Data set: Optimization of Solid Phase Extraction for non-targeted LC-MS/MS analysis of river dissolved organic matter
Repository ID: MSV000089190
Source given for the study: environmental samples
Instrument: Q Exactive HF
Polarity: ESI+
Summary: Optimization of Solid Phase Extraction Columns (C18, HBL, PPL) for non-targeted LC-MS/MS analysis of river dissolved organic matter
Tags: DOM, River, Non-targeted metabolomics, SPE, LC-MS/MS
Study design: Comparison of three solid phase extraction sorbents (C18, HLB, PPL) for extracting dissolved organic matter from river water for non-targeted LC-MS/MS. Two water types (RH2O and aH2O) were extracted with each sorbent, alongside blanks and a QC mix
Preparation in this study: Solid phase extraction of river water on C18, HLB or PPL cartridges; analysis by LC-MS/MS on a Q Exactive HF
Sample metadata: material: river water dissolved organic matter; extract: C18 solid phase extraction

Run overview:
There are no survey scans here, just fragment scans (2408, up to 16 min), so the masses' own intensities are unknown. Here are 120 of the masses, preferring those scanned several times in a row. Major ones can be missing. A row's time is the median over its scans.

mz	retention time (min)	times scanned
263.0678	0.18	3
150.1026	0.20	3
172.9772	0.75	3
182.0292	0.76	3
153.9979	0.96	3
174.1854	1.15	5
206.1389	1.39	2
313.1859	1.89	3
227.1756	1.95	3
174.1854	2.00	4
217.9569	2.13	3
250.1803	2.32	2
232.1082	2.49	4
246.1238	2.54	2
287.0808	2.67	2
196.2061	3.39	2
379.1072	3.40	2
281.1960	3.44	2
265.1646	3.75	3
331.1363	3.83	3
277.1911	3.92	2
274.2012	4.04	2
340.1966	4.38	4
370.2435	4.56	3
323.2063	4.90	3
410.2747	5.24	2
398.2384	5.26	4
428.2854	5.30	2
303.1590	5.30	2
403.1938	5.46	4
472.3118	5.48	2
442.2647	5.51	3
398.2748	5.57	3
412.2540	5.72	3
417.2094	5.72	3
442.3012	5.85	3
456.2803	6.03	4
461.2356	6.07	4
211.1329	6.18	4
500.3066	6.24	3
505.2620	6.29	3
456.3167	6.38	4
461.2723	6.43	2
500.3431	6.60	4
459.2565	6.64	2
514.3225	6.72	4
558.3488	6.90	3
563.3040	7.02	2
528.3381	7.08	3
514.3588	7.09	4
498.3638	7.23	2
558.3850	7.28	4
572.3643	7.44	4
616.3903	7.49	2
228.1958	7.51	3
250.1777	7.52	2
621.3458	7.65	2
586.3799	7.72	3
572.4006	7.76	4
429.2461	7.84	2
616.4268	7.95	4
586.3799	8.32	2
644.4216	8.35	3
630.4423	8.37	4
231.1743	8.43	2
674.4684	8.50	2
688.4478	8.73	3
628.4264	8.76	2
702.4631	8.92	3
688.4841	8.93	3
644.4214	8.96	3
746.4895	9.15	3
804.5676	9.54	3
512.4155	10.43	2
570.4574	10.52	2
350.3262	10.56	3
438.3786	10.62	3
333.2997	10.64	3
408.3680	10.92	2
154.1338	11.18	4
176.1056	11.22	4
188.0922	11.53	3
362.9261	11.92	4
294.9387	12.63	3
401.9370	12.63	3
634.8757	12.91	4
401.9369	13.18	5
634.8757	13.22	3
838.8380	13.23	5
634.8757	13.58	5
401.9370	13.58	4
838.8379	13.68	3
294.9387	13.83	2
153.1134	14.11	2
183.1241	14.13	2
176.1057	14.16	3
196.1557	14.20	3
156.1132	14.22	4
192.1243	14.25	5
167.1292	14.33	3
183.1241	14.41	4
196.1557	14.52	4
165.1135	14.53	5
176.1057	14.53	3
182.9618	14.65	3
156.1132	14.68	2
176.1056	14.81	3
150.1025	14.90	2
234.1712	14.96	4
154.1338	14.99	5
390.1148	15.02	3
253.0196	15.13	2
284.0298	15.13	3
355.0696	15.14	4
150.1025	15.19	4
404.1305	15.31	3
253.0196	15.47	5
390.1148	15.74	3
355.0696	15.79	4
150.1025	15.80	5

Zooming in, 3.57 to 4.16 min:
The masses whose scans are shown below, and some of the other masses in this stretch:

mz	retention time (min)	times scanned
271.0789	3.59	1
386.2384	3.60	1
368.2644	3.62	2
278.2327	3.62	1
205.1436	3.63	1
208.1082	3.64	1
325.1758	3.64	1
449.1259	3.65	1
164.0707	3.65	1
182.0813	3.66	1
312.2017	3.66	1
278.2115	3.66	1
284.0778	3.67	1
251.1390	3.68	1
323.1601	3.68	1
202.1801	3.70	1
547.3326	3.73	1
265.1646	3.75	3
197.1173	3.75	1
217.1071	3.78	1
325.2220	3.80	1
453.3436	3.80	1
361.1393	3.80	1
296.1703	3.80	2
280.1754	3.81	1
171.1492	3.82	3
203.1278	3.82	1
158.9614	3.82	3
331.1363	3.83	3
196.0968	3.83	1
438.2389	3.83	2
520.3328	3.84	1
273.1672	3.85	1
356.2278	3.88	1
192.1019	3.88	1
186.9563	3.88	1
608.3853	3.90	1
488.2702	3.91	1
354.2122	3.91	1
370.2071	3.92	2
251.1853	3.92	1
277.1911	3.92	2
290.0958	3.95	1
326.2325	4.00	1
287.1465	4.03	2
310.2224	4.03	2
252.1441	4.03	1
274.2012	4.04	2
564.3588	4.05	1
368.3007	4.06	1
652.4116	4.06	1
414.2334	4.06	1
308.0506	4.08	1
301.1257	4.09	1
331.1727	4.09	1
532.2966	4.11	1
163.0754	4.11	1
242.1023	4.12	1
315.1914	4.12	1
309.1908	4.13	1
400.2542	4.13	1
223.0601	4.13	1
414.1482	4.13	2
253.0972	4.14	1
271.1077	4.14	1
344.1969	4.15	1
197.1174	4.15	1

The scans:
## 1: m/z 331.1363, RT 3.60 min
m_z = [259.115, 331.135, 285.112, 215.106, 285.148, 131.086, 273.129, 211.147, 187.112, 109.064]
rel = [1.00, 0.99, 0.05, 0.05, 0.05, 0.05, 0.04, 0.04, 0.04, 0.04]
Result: Formula candidates: C19H23O3S+, score 0.34. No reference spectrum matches.

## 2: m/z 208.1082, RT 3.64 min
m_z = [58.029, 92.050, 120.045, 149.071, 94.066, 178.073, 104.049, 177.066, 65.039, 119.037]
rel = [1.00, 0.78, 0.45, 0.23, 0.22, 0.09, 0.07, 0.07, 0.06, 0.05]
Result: C10H14N3O2+; most likely C10H13N3O2 as [M+H]+. No structure assigned. (p = 0.86).
Fragment ions: 177.066 C9H9N2O2+ (loss of CH5N); 149.071 C8H9N2O+ (loss of C2H5NO); 120.045 C7H6NO+ (loss of C3H8N2O); 104.049 C7H6N+ (loss of C3H8N2O2); 94.066 C6H8N+ (loss of C4H6N2O2); 92.050 C6H6N+ (loss of C4H8N2O2); 65.039 C5H5+ (loss of C5H9N3O2); 58.029 C2H4NO+ (loss of C8H10N2O)
Ranked candidates for C10H13N3O2 [M+H]+: 12% CNC(=O)C(=O)N(NC)c1ccccc1 (in silico); 3% 1-(methylamino)-3-(2-oxoethyl)-1-phenylurea, CNN(C(=O)NCC=O)c1ccccc1; 3% CNN(C(=O)N(C)C=O)c1ccccc1 (in silico); 82% none of these

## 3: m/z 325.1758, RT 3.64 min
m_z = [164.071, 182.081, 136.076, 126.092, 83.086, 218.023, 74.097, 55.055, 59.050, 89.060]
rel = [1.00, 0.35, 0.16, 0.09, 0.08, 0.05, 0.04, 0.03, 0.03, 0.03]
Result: Tentative composition C16H25N2O5+. The call may need more than this one scan. (p = 0.72).
Fragment ions: 182.081 C9H12NO3+ (loss of C7H13NO2); 164.071 C9H10NO2+ (loss of C7H15NO3); 136.076 C8H10NO+ (loss of C8H15NO4); 126.092 C7H12NO+ (loss of C9H13NO4); 83.086 C6H11+; 74.097 C4H12N+

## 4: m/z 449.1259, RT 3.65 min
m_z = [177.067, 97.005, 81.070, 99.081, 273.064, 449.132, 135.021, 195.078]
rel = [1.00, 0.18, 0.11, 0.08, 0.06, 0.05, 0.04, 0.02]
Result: Tentatively CCC1(COP(C)(=O)OCC2(CC)COP(C)(=O)OC2)COP(C)(=O)OC1 (C15H31O9P3, [M+H]+). (p = 0.68). Class: Organic phosphonic acids and derivatives.
Fragment ions: 273.064 C8H19O6P2+ (loss of C7H13O3P); 177.067 C7H14O3P+; 99.081 C6H11O+; 97.005 CH6O3P+; 81.070 C6H9+
Ranked candidates for C15H31O9P3 [M+H]+: 68% CCC1(COP(C)(=O)OCC2(CC)COP(C)(=O)OC2)COP(C)(=O)OC1; 32% none of these

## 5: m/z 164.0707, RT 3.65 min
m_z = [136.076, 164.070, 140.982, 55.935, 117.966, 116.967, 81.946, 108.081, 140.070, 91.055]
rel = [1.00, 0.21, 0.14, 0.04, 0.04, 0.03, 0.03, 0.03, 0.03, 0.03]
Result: Composition C9H10NO2+; not identified further. This scan alone may not settle the call. (p = 0.98).
Fragment ions: 164.070 precursor; 136.076 C8H10NO+ (loss of CO)

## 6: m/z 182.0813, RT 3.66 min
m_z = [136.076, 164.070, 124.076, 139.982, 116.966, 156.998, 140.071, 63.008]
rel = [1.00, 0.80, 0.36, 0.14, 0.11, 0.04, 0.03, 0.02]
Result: Composition C9H12NO3+; not identified further. (p = 1.00).
Fragment ions: 164.070 C9H10NO2+ (loss of H2O); 136.076 C8H10NO+ (loss of CH2O2); 124.076 C7H10NO+ (loss of C2H2O2)

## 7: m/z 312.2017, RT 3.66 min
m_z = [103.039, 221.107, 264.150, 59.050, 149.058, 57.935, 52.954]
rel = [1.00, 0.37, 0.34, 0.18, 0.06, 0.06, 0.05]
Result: C13H30NO7+; most likely C13H26O7 as [M+NH4]+. No structure assigned. (p = 0.82).
Fragment ions: 103.039 C4H7O3+; 59.050 C3H7O+

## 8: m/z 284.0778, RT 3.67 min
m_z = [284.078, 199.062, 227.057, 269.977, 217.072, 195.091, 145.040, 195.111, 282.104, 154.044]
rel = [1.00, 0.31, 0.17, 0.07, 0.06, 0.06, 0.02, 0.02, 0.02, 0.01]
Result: C13H10N5O3+; most likely C13H9N5O3 as [M+H]+. No structure assigned. (p = 0.72).
Fragment ions: 284.078 precursor; 227.057 C11H7N4O2+ (loss of C2H3NO); 217.072 C10H9N4O2+ (loss of C3HNO); 199.062 C10H7N4O+ (loss of C3H3NO2); 145.040 C8H5N2O+ (loss of C5H5N3O2)

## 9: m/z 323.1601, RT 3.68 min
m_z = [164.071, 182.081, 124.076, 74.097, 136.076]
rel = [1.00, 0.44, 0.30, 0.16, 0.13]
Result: Tentative composition C16H23N2O5+. (p = 0.51).
Fragment ions: 182.081 C9H12NO3+ (loss of C7H11NO2); 164.071 C9H10NO2+ (loss of C7H13NO3); 136.076 C8H10NO+ (loss of C8H13NO4); 124.076 C7H10NO+ (loss of C9H13NO4); 74.097 C4H12N+

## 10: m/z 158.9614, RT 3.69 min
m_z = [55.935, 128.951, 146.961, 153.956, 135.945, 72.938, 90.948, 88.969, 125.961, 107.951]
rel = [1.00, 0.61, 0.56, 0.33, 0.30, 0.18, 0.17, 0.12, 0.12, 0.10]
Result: Reads as salt cluster ion. (p = 0.80)

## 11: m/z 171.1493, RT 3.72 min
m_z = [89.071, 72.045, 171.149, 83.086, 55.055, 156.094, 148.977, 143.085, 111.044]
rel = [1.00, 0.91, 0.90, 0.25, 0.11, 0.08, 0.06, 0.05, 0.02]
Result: C9H19N2O+; most likely C9H18N2O as [M+H]+. No structure assigned. (p = 0.90).
Fragment ions: 171.149 precursor; 89.071 C3H9N2O+ (loss of C6H10); 83.086 C6H11+ (loss of C3H8N2O); 72.045 C3H6NO+ (loss of C6H13N); 55.055 C4H7+ (loss of C5H12N2O)
Ranked candidates for C9H18N2O [M+H]+: 24% 3-Cyclohexyl-1,1-dimethylurea, CN(C)C(=O)NC1CCCCC1; 76% none of these

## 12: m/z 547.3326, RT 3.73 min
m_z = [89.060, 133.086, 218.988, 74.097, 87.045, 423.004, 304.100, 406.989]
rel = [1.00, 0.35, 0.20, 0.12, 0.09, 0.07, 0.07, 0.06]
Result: Likely dodecaethylene glycol, OCCOCCOCCOCCOCCOCCOCCOCCOCCOCCOCCOCCO (C24H50O13, [M+H]+). (p = 0.81). Class: Organooxygen compounds.
Fragment ions: 133.086 C6H13O3+ (*CCOCCOCCO); 89.060 C4H9O2+ (*CCOCCO); 87.045 C4H7O2+
Ranked candidates for C24H50O13 [M+H]+: 81% dodecaethylene glycol, OCCOCCOCCOCCOCCOCCOCCOCCOCCOCCOCCOCCO; 19% none of these

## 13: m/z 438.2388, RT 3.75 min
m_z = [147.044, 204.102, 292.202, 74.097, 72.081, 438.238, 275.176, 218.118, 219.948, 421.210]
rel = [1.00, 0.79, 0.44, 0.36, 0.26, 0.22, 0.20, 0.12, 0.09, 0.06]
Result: Tentatively Dicoumaroyl Spermidine, O=C(C=Cc1ccc(O)cc1)NCCCCNCCCNC(=O)C=Cc1ccc(O)cc1 (C25H31N3O4, [M+H]+). (p = 0.51).
Fragment ions: 438.238 precursor; 292.202 C16H26N3O2+ (loss of C9H6O2); 275.176 C16H23N2O2+ (loss of C9H9NO2); 218.118 C13H16NO2+; 204.102 C12H14NO2+; 147.044 C9H7O2+; 74.097 C4H12N+; 72.081 C4H10N+
Ranked candidates for C25H31N3O4 [M+H]+: 51% Dicoumaroyl Spermidine, O=C(C=Cc1ccc(O)cc1)NCCCCNCCCNC(=O)C=Cc1ccc(O)cc1; 9% O=C1CC(c2ccc(O)cc2)NCCCN(C(=O)C=Cc2ccc(O)cc2)CCCCN1; 3% O=C1CC(c2ccc(O)cc2)NCCCCN(C(=O)C=Cc2ccc(O)cc2)CCCN1 (in silico); 37% none of these

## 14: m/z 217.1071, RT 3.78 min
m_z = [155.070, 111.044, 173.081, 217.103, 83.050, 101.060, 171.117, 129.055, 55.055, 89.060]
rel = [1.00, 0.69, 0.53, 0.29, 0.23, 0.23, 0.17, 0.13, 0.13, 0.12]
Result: C10H17O5+; most likely C10H16O5 as [M+H]+. No structure assigned. (p = 0.85).
Fragment ions: 173.081 C8H13O4+ (loss of C2H4O); 155.070 C8H11O3+ (loss of C2H6O2); 129.055 C6H9O3+ (loss of C4H8O2); 111.044 C6H7O2+ (loss of C4H10O3); 101.060 C5H9O2+ (loss of C5H8O3); 89.060 C4H9O2+ (loss of C6H8O3); 83.050 C5H7O+ (loss of C5H10O4); 55.055 C4H7+ (loss of C6H10O5)

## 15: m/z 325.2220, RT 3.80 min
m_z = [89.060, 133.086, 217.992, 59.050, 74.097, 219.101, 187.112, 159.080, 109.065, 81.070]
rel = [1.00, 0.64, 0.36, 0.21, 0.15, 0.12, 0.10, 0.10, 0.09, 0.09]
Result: C15H33O7+; most likely C15H32O7 as [M+H]+. No structure assigned. (p = 0.85).
Fragment ions: 133.086 C6H13O3+ (loss of C9H20O4); 109.065 C7H9O+; 89.060 C4H9O2+; 81.070 C6H9+; 59.050 C3H7O+

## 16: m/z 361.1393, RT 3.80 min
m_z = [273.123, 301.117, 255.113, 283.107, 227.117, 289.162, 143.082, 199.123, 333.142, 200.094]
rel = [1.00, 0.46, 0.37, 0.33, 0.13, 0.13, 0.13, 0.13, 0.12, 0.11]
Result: C18H21N2O6+; most likely C18H20N2O6 as [M+H]+. No structure assigned. (p = 0.94).
Fragment ions: 283.107 C16H15N2O3+ (loss of C2H6O3); 273.123 C15H17N2O3+ (loss of C3H4O3); 255.113 C15H15N2O2+ (loss of C3H6O4); 200.094 C12H12N2O+•; 199.123 C13H15N2+ (loss of C5H6O6); 143.082 C6H11N2O2+
Ranked candidates for C18H20N2O6 [M+H]+: 9% CC1=C(CCC(=O)O)C(=Cc2[nH]c(C=O)c(C)c2CCC(=O)O)NC1=O (in silico); 3% Cc1c(-c2[nH]c(C=O)c(CCC(=O)O)c2C)[nH]c(C=O)c1CCC(=O)O (in silico); 3% Cc1c(C=O)[nH]c(-c2[nH]c(C=O)c(C)c2CCC(=O)O)c1CCC(=O)O (in silico); 85% none of these

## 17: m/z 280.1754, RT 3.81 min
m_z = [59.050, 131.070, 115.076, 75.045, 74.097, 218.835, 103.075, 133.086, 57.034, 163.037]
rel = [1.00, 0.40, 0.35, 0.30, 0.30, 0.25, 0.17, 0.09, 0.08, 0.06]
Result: Composition C12H26NO6+; not identified further. (p = 1.00).
Fragment ions: 133.086 C6H13O3+ (loss of C6H13NO3); 131.070 C6H11O3+ (loss of C6H15NO3); 115.076 C6H11O2+ (loss of C6H15NO4); 103.075 C5H11O2+ (loss of C7H15NO4); 75.045 C3H7O2+; 59.050 C3H7O+; 57.034 C3H5O+

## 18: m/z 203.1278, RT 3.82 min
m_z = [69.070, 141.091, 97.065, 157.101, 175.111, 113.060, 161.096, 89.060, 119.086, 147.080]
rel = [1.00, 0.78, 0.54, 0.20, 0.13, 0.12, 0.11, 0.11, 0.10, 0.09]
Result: C10H19O4+; most likely C10H18O4 as [M+H]+. No structure assigned. (p = 0.74).
Fragment ions: 141.091 C8H13O2+ (loss of C2H6O2); 119.086 C9H11+; 113.060 C6H9O2+ (loss of C4H10O2); 97.065 C6H9O+ (loss of C4H10O3); 89.060 C4H9O2+ (loss of C6H10O2); 69.070 C5H9+ (loss of C5H10O4)
Ranked candidates for C10H18O4 [M+H]+: 10% 2-(2-hydroxyethoxy)ethyl 2,3-dimethylbut-2-enoate, CC(C)=C(C)C(=O)OCCOCCO; 90% none of these

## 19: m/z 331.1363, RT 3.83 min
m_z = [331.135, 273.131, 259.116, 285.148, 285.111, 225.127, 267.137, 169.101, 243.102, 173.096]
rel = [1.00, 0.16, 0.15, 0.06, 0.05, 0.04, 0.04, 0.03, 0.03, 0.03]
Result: Composition C13H24NaO8+; not identified further. This ion alone may not settle the call.

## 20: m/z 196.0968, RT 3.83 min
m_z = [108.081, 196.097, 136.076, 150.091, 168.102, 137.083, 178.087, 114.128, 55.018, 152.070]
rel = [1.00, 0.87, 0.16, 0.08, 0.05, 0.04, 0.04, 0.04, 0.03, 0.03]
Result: C10H14NO3+; most likely C10H13NO3 as [M+H]+. No structure assigned. (p = 0.92).
Fragment ions: 196.097 precursor; 178.087 C10H12NO2+ (loss of H2O); 168.102 C9H14NO2+ (loss of CO); 150.091 C9H12NO+ (loss of CH2O2); 136.076 C8H10NO+ (loss of C2H4O2); 108.081 C7H10N+ (loss of C3H4O3)
Ranked candidates for C10H13NO3 [M+H]+: 47% 3-(5-formyl-2,4-dimethyl-1H-pyrrol-3-yl)propanoic acid, Cc1[nH]c(C=O)c(C)c1CCC(=O)O; 4% 3-(2-formyl-4,5-dimethyl-1H-pyrrol-3-yl)propanoic acid, Cc1[nH]c(C=O)c(CCC(=O)O)c1C; 3% 3-(4-ethyl-5-formyl-1H-pyrrol-3-yl)propanoic acid, CCc1c(CCC(=O)O)c[nH]c1C=O; 3% 3-(3-formyl-2,4-dimethylpyrrol-1-yl)propanoic acid, Cc1cn(CCC(=O)O)c(C)c1C=O; 43% none of these

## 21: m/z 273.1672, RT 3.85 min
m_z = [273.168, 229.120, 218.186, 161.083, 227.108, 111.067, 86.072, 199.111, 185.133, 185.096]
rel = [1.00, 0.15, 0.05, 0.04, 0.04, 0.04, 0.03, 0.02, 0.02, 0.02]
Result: Composition C12H26NaO5+; not identified further. This ion alone may not settle the call.

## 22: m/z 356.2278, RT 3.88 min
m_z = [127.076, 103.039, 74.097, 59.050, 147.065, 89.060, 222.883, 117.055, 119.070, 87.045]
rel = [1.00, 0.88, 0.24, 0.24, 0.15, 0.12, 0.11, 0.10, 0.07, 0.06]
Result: Tentative composition C15H34NO8+. (p = 0.85).
Fragment ions: 147.065 C6H11O4+; 127.076 C7H11O2+; 119.070 C5H11O3+; 117.055 C5H9O3+; 103.039 C4H7O3+; 89.060 C4H9O2+; 87.045 C4H7O2+; 59.050 C3H7O+

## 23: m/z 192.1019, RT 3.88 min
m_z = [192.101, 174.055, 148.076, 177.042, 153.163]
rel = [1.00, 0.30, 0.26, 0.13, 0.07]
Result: Tentative composition C11H14NO2+.

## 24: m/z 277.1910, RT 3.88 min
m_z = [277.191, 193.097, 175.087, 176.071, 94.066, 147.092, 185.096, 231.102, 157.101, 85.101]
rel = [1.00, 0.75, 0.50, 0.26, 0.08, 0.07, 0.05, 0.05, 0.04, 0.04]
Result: C16H25N2O2+; most likely C16H24N2O2 as [M+H]+. No structure assigned. (p = 0.76).
Fragment ions: 277.191 precursor; 193.097 C10H13N2O2+ (loss of C6H12); 185.096 C13H13O+; 176.071 C10H10NO2+ (loss of C6H15N); 175.087 C10H11N2O+ (loss of C6H14O); 157.101 C12H13+ (loss of C4H12N2O2); 147.092 C9H11N2+ (loss of C7H14O2); 94.066 C6H8N+ (loss of C10H17NO2); 85.101 C6H13+ (loss of C10H12N2O2)

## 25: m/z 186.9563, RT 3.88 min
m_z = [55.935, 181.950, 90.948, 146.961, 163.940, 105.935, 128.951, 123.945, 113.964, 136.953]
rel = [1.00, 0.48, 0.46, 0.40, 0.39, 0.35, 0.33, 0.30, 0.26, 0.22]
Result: Reads as inorganic or metal-containing ion. (p = 0.80)

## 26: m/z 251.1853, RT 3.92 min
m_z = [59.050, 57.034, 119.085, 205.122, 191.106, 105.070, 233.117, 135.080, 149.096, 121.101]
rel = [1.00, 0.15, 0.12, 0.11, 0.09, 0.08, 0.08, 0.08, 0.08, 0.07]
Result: Tentatively Tetrapropylene glycol, CC(O)COC(C)COC(C)COC(C)CO (C12H26O5, [M+H]+). (p = 0.68). Class: Organooxygen compounds.
Fragment ions: 149.096 C10H13O+; 135.080 C9H11O+; 121.101 C9H13+; 119.085 C9H11+; 105.070 C8H9+; 59.050 C3H7O+ (loss of C9H20O4); 57.034 C3H5O+
Ranked candidates for C12H26O5 [M+H]+: 68% Tetrapropylene glycol, CC(O)COC(C)COC(C)COC(C)CO; 4% CC(O)COC(C)COCC(C)OCC(C)O; 28% none of these

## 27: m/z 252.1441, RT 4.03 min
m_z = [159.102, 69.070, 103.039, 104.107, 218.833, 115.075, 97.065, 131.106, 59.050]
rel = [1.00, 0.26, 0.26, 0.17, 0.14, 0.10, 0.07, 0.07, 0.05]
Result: C10H22NO6+; most likely C10H18O6 as [M+NH4]+. No structure assigned. (p = 0.94).
Fragment ions: 159.102 C8H15O3+ (loss of C2H7NO3); 131.106 C7H15O2+ (loss of C3H7NO4); 115.075 C6H11O2+ (loss of C4H11NO4); 103.039 C4H7O3+ (loss of C6H15NO3); 97.065 C6H9O+; 69.070 C5H9+ (loss of C5H13NO6); 59.050 C3H7O+ (loss of C7H15NO5)

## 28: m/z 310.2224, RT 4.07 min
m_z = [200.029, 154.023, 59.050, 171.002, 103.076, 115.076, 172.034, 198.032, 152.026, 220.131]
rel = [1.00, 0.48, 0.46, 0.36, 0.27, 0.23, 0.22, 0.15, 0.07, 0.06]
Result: C14H32NO6+; most likely C14H28O6 as [M+NH4]+. No structure assigned. Much of the strong signal is not assigned to this ion.

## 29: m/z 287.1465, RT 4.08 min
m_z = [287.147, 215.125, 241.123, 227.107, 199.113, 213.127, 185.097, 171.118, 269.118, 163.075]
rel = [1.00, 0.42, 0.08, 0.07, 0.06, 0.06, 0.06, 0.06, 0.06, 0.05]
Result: Composition C12H24NaO6+; not identified further. This scan alone may not settle the call.

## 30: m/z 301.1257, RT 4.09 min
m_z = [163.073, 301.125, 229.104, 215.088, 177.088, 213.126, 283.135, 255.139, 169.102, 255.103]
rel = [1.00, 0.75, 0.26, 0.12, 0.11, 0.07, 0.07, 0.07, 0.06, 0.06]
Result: Tentative composition C12H22NaO7+. (p = 0.63).
Fragment ions: 301.125 precursor; 229.104 C9H18NaO5+ (loss of C3H4O2); 177.088 C9H14NaO2+ (loss of C3H8O5); 163.073 C8H12NaO2+ (loss of C4H10O5)

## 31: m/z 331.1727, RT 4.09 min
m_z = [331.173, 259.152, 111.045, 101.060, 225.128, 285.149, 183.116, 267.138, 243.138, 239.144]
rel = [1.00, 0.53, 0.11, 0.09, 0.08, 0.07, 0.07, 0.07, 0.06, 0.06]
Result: C14H28NaO7+; most likely C14H28O7 as [M+Na]+. No structure assigned. This ion alone may not settle the call. (p = 0.79).
Fragment ions: 331.173 precursor; 259.152 C11H24NaO5+ (loss of C3H4O2); 111.045 C6H7O2+; 101.060 C5H9O2+

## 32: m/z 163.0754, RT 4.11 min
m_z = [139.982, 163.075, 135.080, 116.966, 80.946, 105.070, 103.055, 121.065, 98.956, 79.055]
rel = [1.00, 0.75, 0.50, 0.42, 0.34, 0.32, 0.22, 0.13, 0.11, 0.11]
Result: Composition C10H11O2+; not identified further. Possibly formed in the source.

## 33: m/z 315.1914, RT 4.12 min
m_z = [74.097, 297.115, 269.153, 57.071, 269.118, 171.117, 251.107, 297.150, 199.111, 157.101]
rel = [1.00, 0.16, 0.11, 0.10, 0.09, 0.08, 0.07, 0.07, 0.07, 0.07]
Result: Formula: undetermined. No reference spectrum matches.

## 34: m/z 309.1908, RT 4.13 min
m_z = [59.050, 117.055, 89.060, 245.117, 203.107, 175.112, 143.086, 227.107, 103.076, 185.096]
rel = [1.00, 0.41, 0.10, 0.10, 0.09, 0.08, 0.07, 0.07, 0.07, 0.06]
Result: Appears at about the same time as scan 31, and the two masses fit one molecule, C14H28O7, as [M+Na]+ there and [M+H]+ here. That would make the ion C14H29O7+.
Fragment ions: 175.112 C12H15O+; 143.086 C11H11+; 117.055 C5H9O3+ (loss of C9H20O4); 103.076 C5H11O2+; 89.060 C4H9O2+; 59.050 C3H7O+

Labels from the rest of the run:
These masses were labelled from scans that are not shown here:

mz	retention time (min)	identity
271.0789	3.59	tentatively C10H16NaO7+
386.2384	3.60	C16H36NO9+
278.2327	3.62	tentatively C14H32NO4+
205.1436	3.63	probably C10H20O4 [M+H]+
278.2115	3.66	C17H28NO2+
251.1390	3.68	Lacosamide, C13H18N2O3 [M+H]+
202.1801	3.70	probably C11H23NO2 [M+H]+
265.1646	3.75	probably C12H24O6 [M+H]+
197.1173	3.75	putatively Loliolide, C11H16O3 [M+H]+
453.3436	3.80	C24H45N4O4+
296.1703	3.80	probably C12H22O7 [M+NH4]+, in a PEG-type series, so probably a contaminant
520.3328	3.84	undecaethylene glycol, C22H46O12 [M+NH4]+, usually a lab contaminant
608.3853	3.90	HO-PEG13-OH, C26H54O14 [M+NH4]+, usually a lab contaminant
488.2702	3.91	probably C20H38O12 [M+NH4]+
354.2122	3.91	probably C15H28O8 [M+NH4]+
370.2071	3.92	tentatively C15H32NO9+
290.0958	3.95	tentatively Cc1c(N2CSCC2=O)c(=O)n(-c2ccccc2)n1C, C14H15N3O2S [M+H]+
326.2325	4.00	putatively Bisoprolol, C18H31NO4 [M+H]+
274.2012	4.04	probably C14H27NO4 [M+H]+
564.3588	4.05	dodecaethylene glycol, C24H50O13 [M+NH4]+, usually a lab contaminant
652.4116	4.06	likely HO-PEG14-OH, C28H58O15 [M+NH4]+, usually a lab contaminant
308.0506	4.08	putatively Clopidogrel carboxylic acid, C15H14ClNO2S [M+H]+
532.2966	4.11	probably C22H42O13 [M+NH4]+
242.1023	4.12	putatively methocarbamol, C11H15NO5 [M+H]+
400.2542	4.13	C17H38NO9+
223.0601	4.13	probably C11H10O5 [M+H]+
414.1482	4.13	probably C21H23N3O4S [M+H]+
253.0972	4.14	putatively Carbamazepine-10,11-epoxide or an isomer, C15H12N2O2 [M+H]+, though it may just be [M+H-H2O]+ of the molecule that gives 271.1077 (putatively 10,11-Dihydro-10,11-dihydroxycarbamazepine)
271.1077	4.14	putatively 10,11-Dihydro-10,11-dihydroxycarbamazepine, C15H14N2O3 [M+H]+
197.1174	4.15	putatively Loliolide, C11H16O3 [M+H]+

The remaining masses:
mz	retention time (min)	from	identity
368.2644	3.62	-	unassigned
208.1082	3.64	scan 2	probably C10H13N3O2 [M+H]+
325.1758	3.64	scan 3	tentatively C16H25N2O5+
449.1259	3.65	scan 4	tentatively CCC1(COP(C)(=O)OCC2(CC)COP(C)(=O)OC2)COP(C)(=O)OC1, C15H31O9P3 [M+H]+, usually a lab contaminant
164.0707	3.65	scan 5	probably C9H10NO2+
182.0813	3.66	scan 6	C9H12NO3+
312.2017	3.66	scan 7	probably C13H26O7 [M+NH4]+
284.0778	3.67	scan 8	probably C13H9N5O3 [M+H]+
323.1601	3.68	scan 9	tentatively C16H23N2O5+
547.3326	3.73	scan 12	likely dodecaethylene glycol, C24H50O13 [M+H]+, usually a lab contaminant
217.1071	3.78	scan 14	probably C10H16O5 [M+H]+
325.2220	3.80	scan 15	probably C15H32O7 [M+H]+
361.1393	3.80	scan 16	probably C18H20N2O6 [M+H]+
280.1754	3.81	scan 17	C12H26NO6+
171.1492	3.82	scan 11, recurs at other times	probably C9H18N2O [M+H]+ (perhaps background, or a peak's tail)
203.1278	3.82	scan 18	probably C10H18O4 [M+H]+
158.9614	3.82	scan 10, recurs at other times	probably a salt cluster ion (perhaps background, or a peak's tail)
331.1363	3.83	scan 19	probably C13H24NaO8+
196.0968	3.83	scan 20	probably C10H13NO3 [M+H]+
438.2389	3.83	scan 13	tentatively Dicoumaroyl Spermidine, C25H31N3O4 [M+H]+
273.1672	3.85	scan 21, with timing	probably [M+Na]+ of the molecule that gives 251.1853 (tentatively Tetrapropylene glycol), usually a lab contaminant
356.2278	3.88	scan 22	tentatively C15H34NO8+
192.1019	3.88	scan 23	tentatively C11H14NO2+
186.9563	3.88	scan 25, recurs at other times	probably an inorganic or metal-containing ion (perhaps background, or a peak's tail)
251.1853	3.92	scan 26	tentatively Tetrapropylene glycol, C12H26O5 [M+H]+, usually a lab contaminant
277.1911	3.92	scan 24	probably C16H24N2O2 [M+H]+
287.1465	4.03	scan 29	probably C12H24NaO6+
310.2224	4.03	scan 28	probably C14H28O6 [M+NH4]+ (the spectrum may be mixed)
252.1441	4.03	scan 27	probably C10H18O6 [M+NH4]+, in a PEG-type series, so probably a contaminant
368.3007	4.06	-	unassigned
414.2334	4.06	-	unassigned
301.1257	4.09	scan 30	tentatively C12H22NaO7+
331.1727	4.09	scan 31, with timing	probably [M+Na]+ of the molecule that gives 309.1908 (C14H28O7)
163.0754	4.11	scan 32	probably C10H11O2+
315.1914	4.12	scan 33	unassigned
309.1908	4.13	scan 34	probably C14H28O7 [M+H]+
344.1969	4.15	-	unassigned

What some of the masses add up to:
- At 3.92 min, 2 masses probably come from one molecule, tentatively Tetrapropylene glycol (C12H26O5), usually a lab contaminant: 251.1853 [M+H]+ and 273.1672 [M+Na]+.
- At 4.13 min, 2 masses probably come from one molecule, C14H28O7: 309.1908 [M+H]+ and 331.1727 [M+Na]+.